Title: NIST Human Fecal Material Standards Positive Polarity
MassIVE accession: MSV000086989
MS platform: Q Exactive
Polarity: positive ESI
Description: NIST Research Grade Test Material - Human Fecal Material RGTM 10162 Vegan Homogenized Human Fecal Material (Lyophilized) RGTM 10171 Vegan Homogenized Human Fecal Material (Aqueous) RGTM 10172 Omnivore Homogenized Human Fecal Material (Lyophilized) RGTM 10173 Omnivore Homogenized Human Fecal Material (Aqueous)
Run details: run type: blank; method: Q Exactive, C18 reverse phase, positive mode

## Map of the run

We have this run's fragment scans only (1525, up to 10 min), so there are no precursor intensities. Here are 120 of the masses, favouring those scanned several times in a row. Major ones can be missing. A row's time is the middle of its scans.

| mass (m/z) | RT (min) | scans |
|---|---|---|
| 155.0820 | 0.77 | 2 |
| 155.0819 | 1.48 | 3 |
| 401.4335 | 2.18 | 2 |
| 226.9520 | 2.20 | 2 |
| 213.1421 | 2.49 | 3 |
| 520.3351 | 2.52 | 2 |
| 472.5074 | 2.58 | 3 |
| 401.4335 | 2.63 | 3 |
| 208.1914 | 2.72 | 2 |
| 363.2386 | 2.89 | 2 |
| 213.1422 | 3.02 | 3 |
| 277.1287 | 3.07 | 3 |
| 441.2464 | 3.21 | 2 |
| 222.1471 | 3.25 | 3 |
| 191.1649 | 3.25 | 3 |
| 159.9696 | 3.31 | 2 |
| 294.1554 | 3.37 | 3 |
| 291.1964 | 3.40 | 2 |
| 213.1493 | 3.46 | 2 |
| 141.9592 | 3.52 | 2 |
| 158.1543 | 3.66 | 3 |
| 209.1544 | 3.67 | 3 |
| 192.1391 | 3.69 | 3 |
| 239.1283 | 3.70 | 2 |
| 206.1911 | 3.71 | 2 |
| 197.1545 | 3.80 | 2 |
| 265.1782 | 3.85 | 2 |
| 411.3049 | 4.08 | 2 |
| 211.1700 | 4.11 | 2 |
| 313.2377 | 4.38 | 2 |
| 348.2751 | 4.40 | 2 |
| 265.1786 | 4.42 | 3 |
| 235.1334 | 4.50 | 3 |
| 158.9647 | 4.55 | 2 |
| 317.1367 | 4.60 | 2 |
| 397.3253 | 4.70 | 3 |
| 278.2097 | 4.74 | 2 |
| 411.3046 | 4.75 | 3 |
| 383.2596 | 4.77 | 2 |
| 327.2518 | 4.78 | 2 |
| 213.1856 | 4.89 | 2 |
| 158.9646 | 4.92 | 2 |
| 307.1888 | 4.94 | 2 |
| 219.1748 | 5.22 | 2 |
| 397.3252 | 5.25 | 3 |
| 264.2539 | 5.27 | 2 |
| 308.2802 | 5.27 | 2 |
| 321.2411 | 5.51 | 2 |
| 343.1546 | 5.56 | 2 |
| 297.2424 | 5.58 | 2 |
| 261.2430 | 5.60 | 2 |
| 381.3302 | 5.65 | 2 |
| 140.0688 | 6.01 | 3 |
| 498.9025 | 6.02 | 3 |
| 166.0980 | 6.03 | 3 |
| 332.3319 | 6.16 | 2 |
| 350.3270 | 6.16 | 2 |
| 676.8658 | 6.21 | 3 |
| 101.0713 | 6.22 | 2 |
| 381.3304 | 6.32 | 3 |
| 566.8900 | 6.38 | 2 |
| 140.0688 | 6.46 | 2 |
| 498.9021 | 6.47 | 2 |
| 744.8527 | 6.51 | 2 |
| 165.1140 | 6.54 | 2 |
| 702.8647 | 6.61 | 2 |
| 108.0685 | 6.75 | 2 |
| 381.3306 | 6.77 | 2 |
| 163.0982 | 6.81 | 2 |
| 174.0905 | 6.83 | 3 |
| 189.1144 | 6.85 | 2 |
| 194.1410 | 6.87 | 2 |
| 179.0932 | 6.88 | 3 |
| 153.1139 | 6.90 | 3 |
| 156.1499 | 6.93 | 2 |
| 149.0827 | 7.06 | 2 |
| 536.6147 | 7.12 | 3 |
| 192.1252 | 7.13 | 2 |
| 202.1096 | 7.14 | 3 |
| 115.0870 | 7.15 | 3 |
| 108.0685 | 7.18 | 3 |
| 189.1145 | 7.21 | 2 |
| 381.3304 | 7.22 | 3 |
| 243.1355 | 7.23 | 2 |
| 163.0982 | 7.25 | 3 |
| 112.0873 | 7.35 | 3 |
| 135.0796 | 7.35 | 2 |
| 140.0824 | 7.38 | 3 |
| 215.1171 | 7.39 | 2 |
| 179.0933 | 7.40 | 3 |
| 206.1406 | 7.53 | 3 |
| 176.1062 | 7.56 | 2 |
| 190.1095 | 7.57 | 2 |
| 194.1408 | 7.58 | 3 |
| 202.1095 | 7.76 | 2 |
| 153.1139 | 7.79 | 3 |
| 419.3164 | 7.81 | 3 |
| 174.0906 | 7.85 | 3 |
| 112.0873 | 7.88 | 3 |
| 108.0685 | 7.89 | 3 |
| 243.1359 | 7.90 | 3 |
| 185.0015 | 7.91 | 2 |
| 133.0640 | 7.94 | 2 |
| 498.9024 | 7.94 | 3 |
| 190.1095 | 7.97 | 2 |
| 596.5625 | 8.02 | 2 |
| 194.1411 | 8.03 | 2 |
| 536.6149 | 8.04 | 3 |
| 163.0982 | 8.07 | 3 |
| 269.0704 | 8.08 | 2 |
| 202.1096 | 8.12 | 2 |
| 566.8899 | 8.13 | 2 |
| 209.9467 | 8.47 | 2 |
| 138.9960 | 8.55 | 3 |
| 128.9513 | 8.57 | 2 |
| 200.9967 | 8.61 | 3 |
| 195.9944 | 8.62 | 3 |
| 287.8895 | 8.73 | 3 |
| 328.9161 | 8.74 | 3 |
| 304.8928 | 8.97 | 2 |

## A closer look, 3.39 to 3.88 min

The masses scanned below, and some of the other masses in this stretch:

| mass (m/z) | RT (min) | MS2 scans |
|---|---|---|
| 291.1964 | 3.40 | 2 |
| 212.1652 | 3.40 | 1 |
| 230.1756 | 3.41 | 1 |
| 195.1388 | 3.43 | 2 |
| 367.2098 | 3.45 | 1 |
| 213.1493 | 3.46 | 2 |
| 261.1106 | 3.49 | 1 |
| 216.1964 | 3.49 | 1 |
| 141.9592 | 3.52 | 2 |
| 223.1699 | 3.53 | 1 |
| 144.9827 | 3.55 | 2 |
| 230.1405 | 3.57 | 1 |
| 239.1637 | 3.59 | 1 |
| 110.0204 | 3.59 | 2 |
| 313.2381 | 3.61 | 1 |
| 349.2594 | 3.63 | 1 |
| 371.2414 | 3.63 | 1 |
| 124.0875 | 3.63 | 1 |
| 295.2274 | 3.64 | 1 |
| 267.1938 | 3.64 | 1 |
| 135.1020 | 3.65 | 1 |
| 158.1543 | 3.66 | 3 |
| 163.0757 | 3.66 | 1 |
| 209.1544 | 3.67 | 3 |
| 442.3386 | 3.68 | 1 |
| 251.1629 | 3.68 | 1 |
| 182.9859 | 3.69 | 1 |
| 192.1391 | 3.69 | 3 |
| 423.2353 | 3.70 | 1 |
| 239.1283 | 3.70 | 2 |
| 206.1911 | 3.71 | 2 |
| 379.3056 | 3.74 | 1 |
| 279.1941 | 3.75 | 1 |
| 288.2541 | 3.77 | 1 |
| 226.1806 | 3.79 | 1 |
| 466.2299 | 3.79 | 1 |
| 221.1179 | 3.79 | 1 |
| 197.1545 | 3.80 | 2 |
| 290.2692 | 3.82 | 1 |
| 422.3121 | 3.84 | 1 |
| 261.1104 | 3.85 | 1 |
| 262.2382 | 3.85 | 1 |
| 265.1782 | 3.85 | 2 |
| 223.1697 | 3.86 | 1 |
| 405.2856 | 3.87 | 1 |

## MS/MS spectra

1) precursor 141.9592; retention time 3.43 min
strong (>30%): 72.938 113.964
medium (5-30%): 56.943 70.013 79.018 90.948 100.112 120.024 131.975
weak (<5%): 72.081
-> Likely inorganic or metal-containing ion. (p = 0.80)

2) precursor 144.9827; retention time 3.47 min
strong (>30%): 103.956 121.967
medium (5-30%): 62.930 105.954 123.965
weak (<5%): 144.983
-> Likely inorganic or metal-containing ion. (p = 0.80)

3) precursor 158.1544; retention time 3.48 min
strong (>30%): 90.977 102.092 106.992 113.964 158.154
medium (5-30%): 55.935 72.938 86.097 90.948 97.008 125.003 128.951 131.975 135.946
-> C9H20NO+; most likely C9H19NO as [M+H]+. No structure assigned. Much of the strong signal is not assigned to this ion.

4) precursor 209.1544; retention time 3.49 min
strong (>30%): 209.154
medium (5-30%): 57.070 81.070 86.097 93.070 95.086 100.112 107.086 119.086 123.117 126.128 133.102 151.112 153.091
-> Mass differences fit C4H8 to 153.091. By mass alone: 151.112 C10H15O+, 133.102 C10H13+, 123.117 C9H15+, 119.086 C9H11+, 107.086 C8H11+, 100.112 C6H14N+, 95.086 C7H11+, 93.070 C7H9+, 86.097 C5H12N+, 81.070 C6H9+, 57.070 C4H9+.

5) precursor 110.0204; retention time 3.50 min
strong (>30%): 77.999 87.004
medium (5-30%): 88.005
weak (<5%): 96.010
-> Likely inorganic or metal-containing ion. This scan alone may not settle the call. (p = 0.89)

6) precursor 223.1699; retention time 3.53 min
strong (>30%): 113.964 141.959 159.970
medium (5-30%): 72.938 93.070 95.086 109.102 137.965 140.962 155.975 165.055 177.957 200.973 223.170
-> Best ion formula, uncertain: C14H23O2+. Much of the strong signal is not assigned to this ion.

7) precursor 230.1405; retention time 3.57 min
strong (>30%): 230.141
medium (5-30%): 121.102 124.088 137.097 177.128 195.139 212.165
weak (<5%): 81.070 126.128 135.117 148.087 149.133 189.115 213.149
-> The ion is C12H16N5+. This scan alone may not settle the call.

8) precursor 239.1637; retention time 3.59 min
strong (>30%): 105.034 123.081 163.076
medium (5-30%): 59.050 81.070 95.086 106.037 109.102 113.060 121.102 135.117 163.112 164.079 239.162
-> C14H23O3+; most likely C14H22O3 as [M+H]+. No structure assigned. (p = 0.80).
Assigned peaks: m/z 239.162 C14H23O3+ (precursor); m/z 163.112 C11H15O+ (loss of C3H8O2); m/z 135.117 C10H15+; m/z 123.081 C8H11O+; m/z 121.102 C9H13+; m/z 113.060 C6H9O2+; m/z 109.102 C8H13+; m/z 105.034 C7H5O+; m/z 95.086 C7H11+; m/z 81.070 C6H9+; m/z 59.050 C3H7O+

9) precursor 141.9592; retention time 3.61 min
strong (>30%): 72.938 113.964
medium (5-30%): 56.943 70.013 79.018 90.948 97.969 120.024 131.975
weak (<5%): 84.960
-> Likely inorganic or metal-containing ion. (p = 0.80)

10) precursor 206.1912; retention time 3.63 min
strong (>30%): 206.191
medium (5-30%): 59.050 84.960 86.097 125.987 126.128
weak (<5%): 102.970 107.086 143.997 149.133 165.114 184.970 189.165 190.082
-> Mass differences fit NH3 to 189.165. By mass alone: 149.133 C11H17+, 126.128 C8H16N+, 107.086 C8H11+, 86.097 C5H12N+.

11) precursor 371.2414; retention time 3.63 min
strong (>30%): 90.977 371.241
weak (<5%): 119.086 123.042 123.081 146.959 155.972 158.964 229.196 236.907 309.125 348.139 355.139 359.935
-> The ion is C18H36NaO6+. This ion alone may not settle the call.

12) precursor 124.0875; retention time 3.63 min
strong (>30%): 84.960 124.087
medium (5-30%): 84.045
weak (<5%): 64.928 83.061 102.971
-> Best ion formula, uncertain: C6H10N3+. May be an in-source fragment.

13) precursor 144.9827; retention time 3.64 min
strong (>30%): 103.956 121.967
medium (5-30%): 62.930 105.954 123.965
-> Likely inorganic or metal-containing ion. (p = 0.80)

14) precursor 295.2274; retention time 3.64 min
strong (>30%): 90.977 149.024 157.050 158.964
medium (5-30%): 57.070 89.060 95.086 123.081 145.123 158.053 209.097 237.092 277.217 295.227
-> Best ion formula, uncertain: C18H31O3+. Much of the strong signal is not assigned to this ion.

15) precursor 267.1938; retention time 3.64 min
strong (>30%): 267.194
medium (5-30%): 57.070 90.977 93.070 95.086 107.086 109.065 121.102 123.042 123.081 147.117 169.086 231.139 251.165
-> By mass alone: 109.065 C7H9O+, 107.086 C8H11+, 95.086 C7H11+, 93.070 C7H9+, 57.070 C4H9+.

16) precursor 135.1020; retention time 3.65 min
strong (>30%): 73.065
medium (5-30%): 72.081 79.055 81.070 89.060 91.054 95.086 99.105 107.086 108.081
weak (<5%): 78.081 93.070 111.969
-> [M+H]+ of C6H14O3, probably 2-(2-Ethoxyethoxy)ethanol, CCOCCOCCO. (p = 0.77). Likely class: Organooxygen compounds. This scan alone may not settle the call.
Assigned peaks: m/z 89.060 C4H9O2+ (loss of C2H6O); m/z 81.070 C6H9+ (loss of 3 H2O); m/z 73.065 C4H9O+ (piece *CCOCC)
Ranked candidates for C6H14O3 [M+H]+: 0.77 2-(2-Ethoxyethoxy)ethanol, CCOCCOCCO; 0.23 something else

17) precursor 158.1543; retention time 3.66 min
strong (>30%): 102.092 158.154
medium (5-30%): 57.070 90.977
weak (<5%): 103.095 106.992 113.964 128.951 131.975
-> C9H20NO+; most likely C9H19NO as [M+H]+. No structure assigned. This scan alone may not settle the call. (p = 0.84).
Assigned peaks: m/z 158.154 C9H20NO+ (precursor); m/z 102.092 C5H12NO+ (loss of C4H8); m/z 57.070 C4H9+
Ranked candidates for C9H19NO [M+H]+: 0.09 N-(2-methylpropyl)pentanamide, CCCCC(=O)NCC(C)C; 0.07 3-methyl-N-(2-methylpropyl)butanamide, CC(C)CNC(=O)CC(C)C; 0.03 N,N-dibutylformamide, CCCCN(C=O)CCCC; 0.81 something else

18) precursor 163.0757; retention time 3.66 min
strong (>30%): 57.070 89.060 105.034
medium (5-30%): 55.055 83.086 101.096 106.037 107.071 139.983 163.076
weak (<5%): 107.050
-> The ion is C10H11O2+. This scan alone may not settle the call. (p = 0.92).
Assigned peaks: m/z 163.076 C10H11O2+ (precursor); m/z 107.050 C7H7O+ (loss of C3H4O); m/z 105.034 C7H5O+ (loss of C3H6O); m/z 55.055 C4H7+
Ranked candidates: 0.04 3-hydroxypropyl benzoate, O=C(OCCCO)c1ccccc1 as [M+H-H2O]+; 0.04 Benzoylacetone, CC(=O)CC(=O)c1ccccc1 as [M+H]+; 0.03 Allyl benzoate, C=CCOC(=O)c1ccccc1 as [M+H]+; 0.89 something else

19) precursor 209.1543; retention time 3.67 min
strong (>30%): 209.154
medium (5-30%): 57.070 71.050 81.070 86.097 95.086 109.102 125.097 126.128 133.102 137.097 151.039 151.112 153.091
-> Mass differences fit C4H8 to 153.091. By mass alone: 151.112 C10H15O+, 137.097 C9H13O+, 133.102 C10H13+, 125.097 C8H13O+, 109.102 C8H13+, 95.086 C7H11+, 86.097 C5H12N+, 81.070 C6H9+, 71.050 C4H7O+, 57.070 C4H9+.

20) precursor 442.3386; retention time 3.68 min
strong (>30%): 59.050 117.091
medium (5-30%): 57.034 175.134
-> [M+NH4]+ of C21H44O8, probably PPG (7), CC(O)COC(C)COC(C)COC(C)COC(C)COC(C)COC(C)CO. (p = 0.86).
Assigned peaks: m/z 175.134 C9H19O3+; m/z 117.091 C6H13O2+; m/z 59.050 C3H7O+; m/z 57.034 C3H5O+
Ranked candidates for C21H44O8 [M+NH4]+: 0.86 PPG (7), CC(O)COC(C)COC(C)COC(C)COC(C)COC(C)COC(C)CO; 0.03 CC(O)COCC(C)OCC(C)OCC(C)OCC(C)OCC(C)OCC(C)O; 0.11 something else

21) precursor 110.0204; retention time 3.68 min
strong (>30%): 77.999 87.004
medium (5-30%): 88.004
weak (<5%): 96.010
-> Likely inorganic or metal-containing ion. This scan alone may not settle the call. (p = 0.89)

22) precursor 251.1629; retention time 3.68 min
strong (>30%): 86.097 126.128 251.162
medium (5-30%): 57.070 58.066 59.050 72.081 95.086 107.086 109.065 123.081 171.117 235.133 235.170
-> By mass alone: 126.128 C8H16N+, 123.081 C8H11O+, 109.065 C7H9O+, 107.086 C8H11+, 95.086 C7H11+, 86.097 C5H12N+, 72.081 C4H10N+, 59.050 C3H7O+, 58.066 C3H8N+, 57.070 C4H9+.

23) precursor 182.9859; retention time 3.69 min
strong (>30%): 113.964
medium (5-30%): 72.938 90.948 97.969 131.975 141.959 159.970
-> Likely inorganic or metal-containing ion. (p = 0.80)

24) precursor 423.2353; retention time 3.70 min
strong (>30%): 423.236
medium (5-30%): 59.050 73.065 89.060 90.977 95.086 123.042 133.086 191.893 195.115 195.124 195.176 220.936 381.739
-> By mass alone: 133.086 C6H13O3+, 95.086 C7H11+, 89.060 C4H9O2+, 73.065 C4H9O+, 59.050 C3H7O+.

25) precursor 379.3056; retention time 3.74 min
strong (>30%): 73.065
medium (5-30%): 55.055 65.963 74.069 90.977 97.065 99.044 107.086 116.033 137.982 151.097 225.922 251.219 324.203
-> Candidate ion formulas, none certain: C20H43O6+ 0.70. If right, neutral C20H42O6, [M+H]+. Under C20H43O6+: assigned ions: 151.097 C6H15O4+, 107.086 C8H11+, 99.044 C5H7O2+, 97.065 C6H9O+, 73.065 C4H9O+, 55.055 C4H7+.

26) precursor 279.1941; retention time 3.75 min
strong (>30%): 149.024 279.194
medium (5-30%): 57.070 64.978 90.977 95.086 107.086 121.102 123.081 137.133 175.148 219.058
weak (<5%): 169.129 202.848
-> By mass alone: 137.133 C10H17+, 123.081 C8H11O+, 107.086 C8H11+, 95.086 C7H11+, 57.070 C4H9+.

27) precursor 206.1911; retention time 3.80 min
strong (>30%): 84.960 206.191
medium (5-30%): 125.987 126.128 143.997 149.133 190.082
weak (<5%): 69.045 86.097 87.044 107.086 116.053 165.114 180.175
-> By mass alone: 149.133 C11H17+, 126.128 C8H16N+, 107.086 C8H11+, 86.097 C5H12N+.

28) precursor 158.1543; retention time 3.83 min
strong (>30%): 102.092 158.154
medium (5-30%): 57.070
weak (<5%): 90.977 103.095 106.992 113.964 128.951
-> Best ion formula, uncertain: C9H20NO+. The call may need more than this one scan. (p = 0.84).
Assigned peaks: m/z 158.154 C9H20NO+ (precursor); m/z 102.092 C5H12NO+ (loss of C4H8); m/z 57.070 C4H9+

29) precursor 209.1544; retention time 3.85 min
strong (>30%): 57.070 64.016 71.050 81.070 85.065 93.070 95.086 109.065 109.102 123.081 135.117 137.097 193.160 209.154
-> By mass alone: 137.097 C9H13O+, 135.117 C10H15+, 123.081 C8H11O+, 109.102 C8H13+, 109.065 C7H9O+, 95.086 C7H11+, 93.070 C7H9+, 85.065 C5H9O+, 81.070 C6H9+, 71.050 C4H7O+, 57.070 C4H9+.

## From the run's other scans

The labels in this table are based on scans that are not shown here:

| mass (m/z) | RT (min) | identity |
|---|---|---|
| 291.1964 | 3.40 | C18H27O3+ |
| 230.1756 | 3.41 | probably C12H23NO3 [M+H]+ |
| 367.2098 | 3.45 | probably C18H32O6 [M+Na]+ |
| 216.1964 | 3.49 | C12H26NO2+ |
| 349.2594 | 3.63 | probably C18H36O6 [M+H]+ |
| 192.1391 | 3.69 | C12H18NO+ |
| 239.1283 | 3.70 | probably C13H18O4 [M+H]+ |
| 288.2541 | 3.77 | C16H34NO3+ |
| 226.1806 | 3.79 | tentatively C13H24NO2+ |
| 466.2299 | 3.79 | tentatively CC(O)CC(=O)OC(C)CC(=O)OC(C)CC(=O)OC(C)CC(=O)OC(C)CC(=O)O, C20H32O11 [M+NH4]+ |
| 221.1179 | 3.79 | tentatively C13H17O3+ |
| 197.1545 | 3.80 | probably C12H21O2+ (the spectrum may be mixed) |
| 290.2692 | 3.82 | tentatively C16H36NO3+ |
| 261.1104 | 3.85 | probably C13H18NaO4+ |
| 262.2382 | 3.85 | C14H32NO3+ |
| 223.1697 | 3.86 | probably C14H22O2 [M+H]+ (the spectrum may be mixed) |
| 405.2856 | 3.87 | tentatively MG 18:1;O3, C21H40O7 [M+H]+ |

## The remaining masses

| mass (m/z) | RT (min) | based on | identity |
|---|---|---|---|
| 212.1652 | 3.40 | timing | probably [M+H-H2O]+ of the molecule that gives 230.1756 (C12H23NO3) |
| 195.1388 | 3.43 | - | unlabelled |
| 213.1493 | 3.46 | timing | probably [M+H-NH3]+ of the molecule that gives 230.1756 (C12H23NO3) |
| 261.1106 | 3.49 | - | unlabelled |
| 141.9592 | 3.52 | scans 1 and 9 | probably an inorganic or metal-containing ion |
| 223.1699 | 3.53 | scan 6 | tentatively C14H23O2+ (the spectrum may be mixed) |
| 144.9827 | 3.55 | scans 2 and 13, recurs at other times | probably an inorganic or metal-containing ion (perhaps background, or a peak's tail) |
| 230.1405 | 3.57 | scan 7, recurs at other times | probably C12H16N5+ (perhaps background, or a peak's tail) |
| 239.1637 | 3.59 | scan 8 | probably C14H22O3 [M+H]+ |
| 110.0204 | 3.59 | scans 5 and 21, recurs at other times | probably an inorganic or metal-containing ion (perhaps background, or a peak's tail) |
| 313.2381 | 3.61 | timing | probably [M+H-2H2O]+ of the molecule that gives 349.2594 (C18H36O6) |
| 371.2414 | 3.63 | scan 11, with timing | probably [M+Na]+ of the molecule that gives 349.2594 (C18H36O6) |
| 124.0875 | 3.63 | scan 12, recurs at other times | tentatively C6H10N3+ (perhaps background, or a peak's tail) |
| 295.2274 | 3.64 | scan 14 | tentatively C18H31O3+ (the spectrum may be mixed) |
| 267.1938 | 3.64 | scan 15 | unlabelled |
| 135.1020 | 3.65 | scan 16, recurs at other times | likely 2-(2-Ethoxyethoxy)ethanol, C6H14O3 [M+H]+, usually a lab contaminant (perhaps background, or a peak's tail) |
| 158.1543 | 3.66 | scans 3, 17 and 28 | probably C9H19NO [M+H]+ (the spectrum may be mixed) |
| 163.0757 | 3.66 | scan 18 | probably C10H11O2+ |
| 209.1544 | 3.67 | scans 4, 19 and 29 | unlabelled |
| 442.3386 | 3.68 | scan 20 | likely PPG (7), C21H44O8 [M+NH4]+, usually a lab contaminant |
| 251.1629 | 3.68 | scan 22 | unlabelled |
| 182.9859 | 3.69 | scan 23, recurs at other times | probably an inorganic or metal-containing ion (perhaps background, or a peak's tail) |
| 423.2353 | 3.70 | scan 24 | unlabelled |
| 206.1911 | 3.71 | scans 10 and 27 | unlabelled |
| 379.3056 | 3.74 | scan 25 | unlabelled |
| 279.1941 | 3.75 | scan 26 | unlabelled |
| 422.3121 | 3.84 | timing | probably [M+NH4]+ of the molecule that gives 405.2856 (tentatively MG 18:1;O3) |
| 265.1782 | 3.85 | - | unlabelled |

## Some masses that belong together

- At 3.41 min, 3 masses probably come from one molecule, C12H23NO3: 230.1756 [M+H]+, 212.1652 [M+H-H2O]+ and 213.1493 [M+H-NH3]+.
- At 3.63 min, 3 masses probably come from one molecule, C18H36O6: 349.2594 [M+H]+, 371.2414 [M+Na]+ and 313.2381 [M+H-2H2O]+.
- At 3.87 min, 2 masses probably come from one molecule, tentatively MG 18:1;O3 (C21H40O7): 405.2856 [M+H]+ and 422.3121 [M+NH4]+.